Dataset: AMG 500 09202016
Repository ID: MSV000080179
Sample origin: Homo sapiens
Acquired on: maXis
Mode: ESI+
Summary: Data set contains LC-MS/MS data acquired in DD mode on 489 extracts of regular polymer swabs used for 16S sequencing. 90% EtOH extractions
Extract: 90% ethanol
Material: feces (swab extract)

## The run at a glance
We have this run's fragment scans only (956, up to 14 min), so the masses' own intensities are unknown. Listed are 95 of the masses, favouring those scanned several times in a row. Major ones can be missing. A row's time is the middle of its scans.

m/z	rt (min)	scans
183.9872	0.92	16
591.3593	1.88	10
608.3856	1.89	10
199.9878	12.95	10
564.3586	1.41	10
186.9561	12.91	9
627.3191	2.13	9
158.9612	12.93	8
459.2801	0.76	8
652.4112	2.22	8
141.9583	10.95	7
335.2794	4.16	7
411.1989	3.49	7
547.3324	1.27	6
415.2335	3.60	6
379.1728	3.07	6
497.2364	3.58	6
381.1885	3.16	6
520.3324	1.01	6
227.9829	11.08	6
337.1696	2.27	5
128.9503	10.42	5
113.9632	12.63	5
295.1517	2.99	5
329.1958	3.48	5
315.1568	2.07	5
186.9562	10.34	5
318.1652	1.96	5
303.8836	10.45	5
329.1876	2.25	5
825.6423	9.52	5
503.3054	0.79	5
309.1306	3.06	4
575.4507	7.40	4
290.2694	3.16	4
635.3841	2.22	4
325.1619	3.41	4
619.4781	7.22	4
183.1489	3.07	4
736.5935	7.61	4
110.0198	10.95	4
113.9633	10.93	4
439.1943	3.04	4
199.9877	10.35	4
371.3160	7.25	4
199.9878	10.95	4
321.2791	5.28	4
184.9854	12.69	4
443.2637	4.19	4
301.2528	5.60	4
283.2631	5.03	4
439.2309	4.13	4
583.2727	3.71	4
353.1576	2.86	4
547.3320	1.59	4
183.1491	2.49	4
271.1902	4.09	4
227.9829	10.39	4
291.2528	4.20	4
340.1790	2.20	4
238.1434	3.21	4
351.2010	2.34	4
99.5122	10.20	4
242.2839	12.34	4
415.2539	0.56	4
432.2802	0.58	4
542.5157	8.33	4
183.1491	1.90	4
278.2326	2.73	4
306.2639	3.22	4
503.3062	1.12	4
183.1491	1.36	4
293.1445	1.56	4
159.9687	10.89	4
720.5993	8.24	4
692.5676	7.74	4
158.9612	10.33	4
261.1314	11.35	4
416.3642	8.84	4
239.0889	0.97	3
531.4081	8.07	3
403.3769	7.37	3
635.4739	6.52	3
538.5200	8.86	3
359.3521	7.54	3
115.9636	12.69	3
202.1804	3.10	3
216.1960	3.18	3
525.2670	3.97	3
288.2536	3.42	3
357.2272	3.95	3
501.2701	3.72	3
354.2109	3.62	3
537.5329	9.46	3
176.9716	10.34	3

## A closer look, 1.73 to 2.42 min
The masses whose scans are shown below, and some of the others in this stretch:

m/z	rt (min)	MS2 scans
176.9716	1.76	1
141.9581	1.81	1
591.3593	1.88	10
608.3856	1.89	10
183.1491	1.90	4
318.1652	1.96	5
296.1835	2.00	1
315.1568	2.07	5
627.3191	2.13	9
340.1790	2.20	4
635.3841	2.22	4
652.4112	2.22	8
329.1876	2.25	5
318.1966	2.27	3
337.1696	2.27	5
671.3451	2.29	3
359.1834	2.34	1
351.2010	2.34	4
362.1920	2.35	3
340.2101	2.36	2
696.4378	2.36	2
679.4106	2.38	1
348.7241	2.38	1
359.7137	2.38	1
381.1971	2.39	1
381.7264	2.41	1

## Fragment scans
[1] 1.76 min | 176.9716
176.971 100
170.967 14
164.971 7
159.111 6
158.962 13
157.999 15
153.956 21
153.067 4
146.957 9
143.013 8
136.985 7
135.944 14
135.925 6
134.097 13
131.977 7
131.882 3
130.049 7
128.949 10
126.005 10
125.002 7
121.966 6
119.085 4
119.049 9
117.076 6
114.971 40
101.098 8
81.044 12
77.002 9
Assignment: Best ion formula, uncertain: CH7O6P2+.

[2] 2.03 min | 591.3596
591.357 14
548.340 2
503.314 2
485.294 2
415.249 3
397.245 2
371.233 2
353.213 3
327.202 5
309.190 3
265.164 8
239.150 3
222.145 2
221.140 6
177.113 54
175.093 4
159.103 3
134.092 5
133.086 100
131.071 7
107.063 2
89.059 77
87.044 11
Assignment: [M+H]+ of C26H54O14: HO-PEG13-OH, OCCOCCOCCOCCOCCOCCOCCOCCOCCOCCOCCOCCOCCO. Class: Organooxygen compounds.
Possible structures for C26H54O14 [M+H]+ (probability): HO-PEG13-OH, OCCOCCOCCOCCOCCOCCOCCOCCOCCOCCOCCOCCOCCO (0.93); not listed (0.07)
Peak assignments: 87.044: C4H7O2+; 89.059: C4H9O2+ from *CCOCCO; 131.071: C6H11O3+; 133.086: C6H13O3+ from *CCOCCOCCO; 265.164: C12H25O6+ from *CCOCCOCCOCCOCCOCCO; 327.202: C14H31O8+ from *OCCOCCOCCOCCOCCOCCOCCO; 591.357: C26H55O14+ (precursor)

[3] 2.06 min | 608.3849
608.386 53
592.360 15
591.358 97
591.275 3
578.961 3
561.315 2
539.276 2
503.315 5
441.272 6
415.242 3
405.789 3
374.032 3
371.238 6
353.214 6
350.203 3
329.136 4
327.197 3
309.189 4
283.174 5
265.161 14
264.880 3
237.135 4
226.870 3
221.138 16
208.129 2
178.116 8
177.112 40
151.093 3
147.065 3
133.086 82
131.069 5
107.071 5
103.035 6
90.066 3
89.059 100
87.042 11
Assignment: Comes out with scan 2, and the two masses fit one molecule, C26H54O14, as [M+H]+ there and [M+NH4]+ here. [M+NH4]+ of C26H54O14. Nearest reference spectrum HO-PEG13-OH, OCCOCCOCCOCCOCCOCCOCCOCCOCCOCCOCCOCCOCCO; the fit is partial, so an isomer is as likely.
Peak assignments: 89.059: C4H9O2+; 133.086: C6H13O3+; 177.112: C8H17O4+; 221.138: C10H21O5+; 608.386: C26H58NO14+ (precursor)

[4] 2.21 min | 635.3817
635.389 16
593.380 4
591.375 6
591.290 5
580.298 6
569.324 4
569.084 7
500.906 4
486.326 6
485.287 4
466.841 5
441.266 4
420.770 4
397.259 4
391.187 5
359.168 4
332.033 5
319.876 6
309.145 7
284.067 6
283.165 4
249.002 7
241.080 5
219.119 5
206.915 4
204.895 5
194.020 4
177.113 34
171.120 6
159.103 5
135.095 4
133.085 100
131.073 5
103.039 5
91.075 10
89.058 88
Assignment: Likely HO-PEG14-OH, OCCOCCOCCOCCOCCOCCOCCOCCOCCOCCOCCOCCOCCOCCO (C28H58O15, [M+H]+).
Possible structures for C28H58O15 [M+H]+ (probability): HO-PEG14-OH, OCCOCCOCCOCCOCCOCCOCCOCCOCCOCCOCCOCCOCCOCCO (0.83); not listed (0.17)
Peak assignments: 91.075: C4H11O2+ from *CCOCCO; 103.039: C4H7O3+; 133.085: C6H13O3+ from *CCOCCOCCO; 177.113: C8H17O4+ from *CCOCCOCCOCCO; 635.389: C28H59O15+ (precursor)

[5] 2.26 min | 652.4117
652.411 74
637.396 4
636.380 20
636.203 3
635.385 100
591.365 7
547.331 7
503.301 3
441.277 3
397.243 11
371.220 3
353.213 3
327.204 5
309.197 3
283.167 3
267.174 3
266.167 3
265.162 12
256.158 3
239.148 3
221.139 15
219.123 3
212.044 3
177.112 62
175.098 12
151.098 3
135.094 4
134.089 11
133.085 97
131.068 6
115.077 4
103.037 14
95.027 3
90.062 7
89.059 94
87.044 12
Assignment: Elutes with scan 4, and the two masses fit one molecule, C28H58O15, as [M+H]+ there and [M+NH4]+ here. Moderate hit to HO-PEG14-OH, OCCOCCOCCOCCOCCOCCOCCOCCOCCOCCOCCOCCOCCOCCO; C28H58O15 as [M+NH4]+. The formula is firmer than the structure.
Peak assignments: 87.044: C4H7O2+; 89.059: C4H9O2+; 133.085: C6H13O3+; 175.098: C11H13NO+•; 177.112: C8H17O4+; 221.139: C10H21O5+; 635.385: C28H59O15+; 652.411: C28H62NO15+ (precursor)

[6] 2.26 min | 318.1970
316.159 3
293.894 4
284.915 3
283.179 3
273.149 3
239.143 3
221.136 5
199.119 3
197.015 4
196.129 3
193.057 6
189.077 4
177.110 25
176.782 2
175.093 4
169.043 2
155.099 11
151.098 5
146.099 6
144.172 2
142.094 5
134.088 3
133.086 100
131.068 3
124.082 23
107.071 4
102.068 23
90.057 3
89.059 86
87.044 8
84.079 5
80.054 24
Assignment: By mass alone: 89.059 C4H9O2+, 87.044 C4H7O2+.

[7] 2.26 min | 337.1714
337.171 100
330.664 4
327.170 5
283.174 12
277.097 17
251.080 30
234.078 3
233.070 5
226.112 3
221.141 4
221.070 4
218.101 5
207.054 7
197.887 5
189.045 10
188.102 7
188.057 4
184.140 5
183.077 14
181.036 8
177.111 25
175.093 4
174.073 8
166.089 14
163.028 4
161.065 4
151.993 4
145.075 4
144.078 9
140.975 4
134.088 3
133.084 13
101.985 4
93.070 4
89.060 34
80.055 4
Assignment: By mass alone: 93.070 C7H9+, 89.060 C4H9O2+.

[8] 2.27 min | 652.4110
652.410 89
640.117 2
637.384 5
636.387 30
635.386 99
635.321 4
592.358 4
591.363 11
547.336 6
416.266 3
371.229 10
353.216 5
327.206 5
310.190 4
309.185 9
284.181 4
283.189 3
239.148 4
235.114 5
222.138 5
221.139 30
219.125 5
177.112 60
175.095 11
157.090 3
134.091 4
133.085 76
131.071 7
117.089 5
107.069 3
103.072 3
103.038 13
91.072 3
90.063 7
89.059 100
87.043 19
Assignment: Elutes with scan 4, and together they fit one molecule, C28H58O15, as [M+H]+ there and [M+NH4]+ here. Likely HO-PEG14-OH, OCCOCCOCCOCCOCCOCCOCCOCCOCCOCCOCCOCCOCCOCCO (C28H58O15, [M+NH4]+).
Possible structures for C28H58O15 [M+NH4]+ (probability): HO-PEG14-OH, OCCOCCOCCOCCOCCOCCOCCOCCOCCOCCOCCOCCOCCOCCO (0.84); not listed (0.16)
Peak assignments: 87.043: C4H7O2+; 89.059: C4H9O2+ from *CCOCCO; 103.038: C4H7O3+; 175.095: C8H15O4+; 177.112: C8H17O4+ from *CCOCCOCCOCCO; 221.139: C10H21O5+ from *CCOCCOCCOCCOCCO; 239.148: C10H23O6+ from *OCCOCCOCCOCCOCCO; 309.185: C21H25O2+; 353.216: C16H33O8+ from *CCOCCOCCOCCOCCOCCOCCOCCO; 371.229: C16H35O9+ from *OCCOCCOCCOCCOCCOCCOCCOCCO; 635.386: C28H59O15+; 652.410: C28H62NO15+ (precursor)

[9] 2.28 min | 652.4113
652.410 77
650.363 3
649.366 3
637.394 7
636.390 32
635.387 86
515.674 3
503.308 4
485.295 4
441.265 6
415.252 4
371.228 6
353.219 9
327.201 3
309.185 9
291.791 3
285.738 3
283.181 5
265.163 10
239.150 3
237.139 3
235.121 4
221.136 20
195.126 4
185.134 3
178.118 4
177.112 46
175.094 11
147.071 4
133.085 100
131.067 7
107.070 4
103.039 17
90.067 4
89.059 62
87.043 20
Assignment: Elutes with scan 4, and the two masses fit one molecule, C28H58O15, as [M+H]+ there and [M+NH4]+ here. Likely HO-PEG14-OH, OCCOCCOCCOCCOCCOCCOCCOCCOCCOCCOCCOCCOCCOCCO (C28H58O15, [M+NH4]+). Class: Organooxygen compounds.
Possible structures for C28H58O15 [M+NH4]+ (probability): HO-PEG14-OH, OCCOCCOCCOCCOCCOCCOCCOCCOCCOCCOCCOCCOCCOCCO (0.83); not listed (0.17)
Peak assignments: 87.043: C4H7O2+; 89.059: C4H9O2+ from *CCOCCO; 103.039: C4H7O3+; 177.112: C8H17O4+ from *CCOCCOCCOCCO; 265.163: C12H25O6+ from *CCOCCOCCOCCOCCOCCO; 309.185: C21H25O2+; 371.228: C16H35O9+ from *OCCOCCOCCOCCOCCOCCOCCOCCO; 415.252: C18H39O10+ from *OCCOCCOCCOCCOCCOCCOCCOCCOCCO; 635.387: C28H59O15+; 652.410: C28H62NO15+ (precursor)

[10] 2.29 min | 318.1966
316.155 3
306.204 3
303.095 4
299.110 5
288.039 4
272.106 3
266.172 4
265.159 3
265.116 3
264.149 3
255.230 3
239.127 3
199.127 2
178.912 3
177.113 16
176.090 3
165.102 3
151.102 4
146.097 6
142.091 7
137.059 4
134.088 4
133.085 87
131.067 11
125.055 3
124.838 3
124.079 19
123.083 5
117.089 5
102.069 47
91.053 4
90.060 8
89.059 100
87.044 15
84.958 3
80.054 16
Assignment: By mass alone: 146.097 C10H12N+, 89.059 C4H9O2+, 87.044 C4H7O2+.

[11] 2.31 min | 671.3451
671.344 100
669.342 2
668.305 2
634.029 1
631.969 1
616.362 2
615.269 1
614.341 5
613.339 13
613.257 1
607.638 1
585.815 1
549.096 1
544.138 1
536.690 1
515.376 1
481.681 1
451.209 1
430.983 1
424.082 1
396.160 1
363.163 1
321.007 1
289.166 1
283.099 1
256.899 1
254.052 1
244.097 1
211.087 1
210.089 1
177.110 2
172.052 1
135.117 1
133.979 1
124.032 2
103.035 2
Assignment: By mass alone: 135.117 C10H15+.

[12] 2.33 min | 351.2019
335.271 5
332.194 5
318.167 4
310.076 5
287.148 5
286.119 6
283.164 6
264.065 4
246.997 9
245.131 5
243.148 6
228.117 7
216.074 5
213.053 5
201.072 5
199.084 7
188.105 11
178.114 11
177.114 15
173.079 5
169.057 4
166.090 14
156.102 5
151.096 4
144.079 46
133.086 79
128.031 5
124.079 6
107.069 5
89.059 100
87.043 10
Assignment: Best ion formula, uncertain: C16H31O8+. A better scan would help confirm this.
Possible structures for C16H30O8 [M+H]+ (probability): OCCOCCOCCOCC#CCOCCOCCOCCO (0.06); C#COCCOCCOCCOCCOCCOCCOCCO (0.04); not listed (0.90)
Peak assignments: 87.043: C4H7O2+; 89.059: C4H9O2+; 107.069: C4H11O3+; 133.086: C6H13O3+; 151.096: C6H15O4+; 287.148: C14H23O6+

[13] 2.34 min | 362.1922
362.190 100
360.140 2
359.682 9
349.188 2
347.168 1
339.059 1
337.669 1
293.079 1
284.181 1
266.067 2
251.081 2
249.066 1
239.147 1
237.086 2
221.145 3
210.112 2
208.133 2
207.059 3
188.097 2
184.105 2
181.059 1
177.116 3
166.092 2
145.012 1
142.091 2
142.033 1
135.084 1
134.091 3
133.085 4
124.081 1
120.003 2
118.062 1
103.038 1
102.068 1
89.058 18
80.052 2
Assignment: Best ion formula, uncertain: C18H29NNaO5+. This ion alone may not settle the call.

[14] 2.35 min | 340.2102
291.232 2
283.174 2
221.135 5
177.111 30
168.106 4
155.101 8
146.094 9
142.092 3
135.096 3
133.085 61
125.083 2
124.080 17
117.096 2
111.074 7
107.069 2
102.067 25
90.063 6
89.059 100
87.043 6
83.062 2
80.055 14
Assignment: Best ion formula, uncertain: C18H30NO5+. A better scan would help confirm this.
Peak assignments: 87.043: C4H7O2+

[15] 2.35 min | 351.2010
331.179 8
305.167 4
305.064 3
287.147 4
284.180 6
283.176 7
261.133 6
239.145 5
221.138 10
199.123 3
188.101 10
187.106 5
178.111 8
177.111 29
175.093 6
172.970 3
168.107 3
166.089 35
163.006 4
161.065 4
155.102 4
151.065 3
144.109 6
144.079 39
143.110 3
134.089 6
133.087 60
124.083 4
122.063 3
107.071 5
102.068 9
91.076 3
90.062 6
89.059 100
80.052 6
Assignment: Best ion formula, uncertain: C16H31O8+. A better scan would help confirm this.
Possible structures for C16H30O8 [M+H]+ (probability): OCCOCCOCCOCC#CCOCCOCCOCCO (0.06); C#COCCOCCOCCOCCOCCOCCOCCO (0.04); not listed (0.90)
Peak assignments: 89.059: C4H9O2+; 107.071: C4H11O3+; 177.111: C8H17O4+; 221.138: C10H21O5+; 261.133: C12H21O6+; 283.176: C12H27O7+

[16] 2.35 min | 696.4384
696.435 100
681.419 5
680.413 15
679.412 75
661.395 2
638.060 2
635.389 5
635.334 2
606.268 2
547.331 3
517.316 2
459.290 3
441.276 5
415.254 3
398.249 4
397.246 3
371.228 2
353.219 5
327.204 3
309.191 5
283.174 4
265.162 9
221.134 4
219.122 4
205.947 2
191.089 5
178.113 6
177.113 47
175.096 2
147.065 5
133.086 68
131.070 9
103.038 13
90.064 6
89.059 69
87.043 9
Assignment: Likely HO-PEG15-OH, OCCOCCOCCOCCOCCOCCOCCOCCOCCOCCOCCOCCOCCOCCOCCO (C30H62O16, [M+NH4]+). Class: Organooxygen compounds.
Possible structures for C30H62O16 [M+NH4]+ (probability): HO-PEG15-OH, OCCOCCOCCOCCOCCOCCOCCOCCOCCOCCOCCOCCOCCOCCOCCO (0.74); not listed (0.26)
Peak assignments: 87.043: C4H7O2+; 89.059: C4H9O2+ from *CCOCCO; 103.038: C4H7O3+; 131.070: C6H11O3+; 133.086: C6H13O3+ from *CCOCCOCCO; 147.065: C6H11O4+; 219.122: C10H19O5+; 221.134: C17H17+; 283.174: C12H27O7+ from *OCCOCCOCCOCCOCCOCCO; 309.191: C14H29O7+ from *CCOCCOCCOCCOCCOCCOCCO; 679.412: C30H63O16+; 696.435: C30H66NO16+ (precursor)

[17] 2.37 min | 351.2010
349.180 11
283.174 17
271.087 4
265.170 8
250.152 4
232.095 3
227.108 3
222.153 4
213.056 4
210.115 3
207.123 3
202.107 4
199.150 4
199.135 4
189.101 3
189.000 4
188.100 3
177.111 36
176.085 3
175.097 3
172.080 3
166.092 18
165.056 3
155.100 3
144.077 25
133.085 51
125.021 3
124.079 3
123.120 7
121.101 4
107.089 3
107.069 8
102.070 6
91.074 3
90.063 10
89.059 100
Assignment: C16H31O8+; most likely C16H30O8 as [M+H]+. No structure assigned.
Peak assignments: 89.059: C4H9O2+; 107.069: C4H11O3+; 133.085: C6H13O3+; 177.111: C8H17O4+; 283.174: C12H27O7+

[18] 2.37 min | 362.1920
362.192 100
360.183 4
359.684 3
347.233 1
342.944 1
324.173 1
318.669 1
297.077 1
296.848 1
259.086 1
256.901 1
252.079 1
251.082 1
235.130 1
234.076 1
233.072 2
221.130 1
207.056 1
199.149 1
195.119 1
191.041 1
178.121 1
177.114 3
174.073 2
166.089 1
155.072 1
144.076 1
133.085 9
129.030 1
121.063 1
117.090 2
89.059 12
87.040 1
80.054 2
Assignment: Best ion formula, uncertain: C18H29NNaO5+. This ion alone may not settle the call.
Peak assignments: 117.090: C6H13O2+; 121.063: C6H10NaO+; 174.073: C5H13NNaO4+; 178.121: C9H17NNaO+; 199.149: C15H19+; 235.130: C12H20NaO3+; 362.192: C18H29NNaO5+ (precursor)

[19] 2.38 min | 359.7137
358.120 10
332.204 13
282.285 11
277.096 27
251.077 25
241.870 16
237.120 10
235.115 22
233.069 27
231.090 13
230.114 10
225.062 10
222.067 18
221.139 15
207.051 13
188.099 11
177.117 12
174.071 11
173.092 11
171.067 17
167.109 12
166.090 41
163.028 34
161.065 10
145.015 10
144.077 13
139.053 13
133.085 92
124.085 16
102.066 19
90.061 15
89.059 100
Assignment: By mass alone: 102.066 C3H8N3O+, 89.059 C4H9O2+.

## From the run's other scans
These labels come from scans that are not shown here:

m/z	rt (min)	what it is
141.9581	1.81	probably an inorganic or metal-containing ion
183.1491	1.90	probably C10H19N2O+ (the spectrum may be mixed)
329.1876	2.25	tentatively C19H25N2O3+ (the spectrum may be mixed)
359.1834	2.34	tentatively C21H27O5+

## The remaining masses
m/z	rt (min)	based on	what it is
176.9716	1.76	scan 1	tentatively CH7O6P2+
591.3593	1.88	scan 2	HO-PEG13-OH, C26H54O14 [M+H]+, usually a lab contaminant
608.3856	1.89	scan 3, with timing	probably [M+NH4]+ of the molecule that gives 591.3593 (HO-PEG13-OH), usually a lab contaminant
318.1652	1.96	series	probably an ethoxylated polymer, one of a series 44.026 Da apart in neutral mass
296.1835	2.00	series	probably an ethoxylated polymer, one of a series 44.026 Da apart in neutral mass
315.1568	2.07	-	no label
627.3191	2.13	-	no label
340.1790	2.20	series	probably an ethoxylated polymer, one of a series 44.026 Da apart in neutral mass
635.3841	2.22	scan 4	likely HO-PEG14-OH, C28H58O15 [M+H]+, usually a lab contaminant
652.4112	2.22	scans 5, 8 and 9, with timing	probably [M+NH4]+ of the molecule that gives 635.3841 (likely HO-PEG14-OH), usually a lab contaminant
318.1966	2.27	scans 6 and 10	no label
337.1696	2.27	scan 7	no label
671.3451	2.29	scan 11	no label
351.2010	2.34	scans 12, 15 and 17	probably C16H30O8 [M+H]+, in a PEG-type series, so probably a contaminant
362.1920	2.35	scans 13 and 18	tentatively C18H29NNaO5+, in a PEG-type series, so probably a contaminant
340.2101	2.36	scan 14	tentatively C18H30NO5+, in a PEG-type series, so probably a contaminant
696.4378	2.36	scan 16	likely HO-PEG15-OH, C30H62O16 [M+NH4]+, usually a lab contaminant
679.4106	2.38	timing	probably [M+H]+ of the molecule that gives 696.4378 (likely HO-PEG15-OH), usually a lab contaminant
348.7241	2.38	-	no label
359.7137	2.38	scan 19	no label
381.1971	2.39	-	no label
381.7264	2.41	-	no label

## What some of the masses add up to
- At 1.88 min, 2 masses probably come from one molecule, HO-PEG13-OH (C26H54O14), usually a lab contaminant: 591.3593 [M+H]+ and 608.3856 [M+NH4]+.
- At 2.22 min, 2 masses probably come from one molecule, likely HO-PEG14-OH (C28H58O15), usually a lab contaminant: 635.3841 [M+H]+ and 652.4112 [M+NH4]+.
- At 2.36 min, 2 masses probably come from one molecule, likely HO-PEG15-OH (C30H62O16), usually a lab contaminant: 696.4378 [M+NH4]+ and 679.4106 [M+H]+.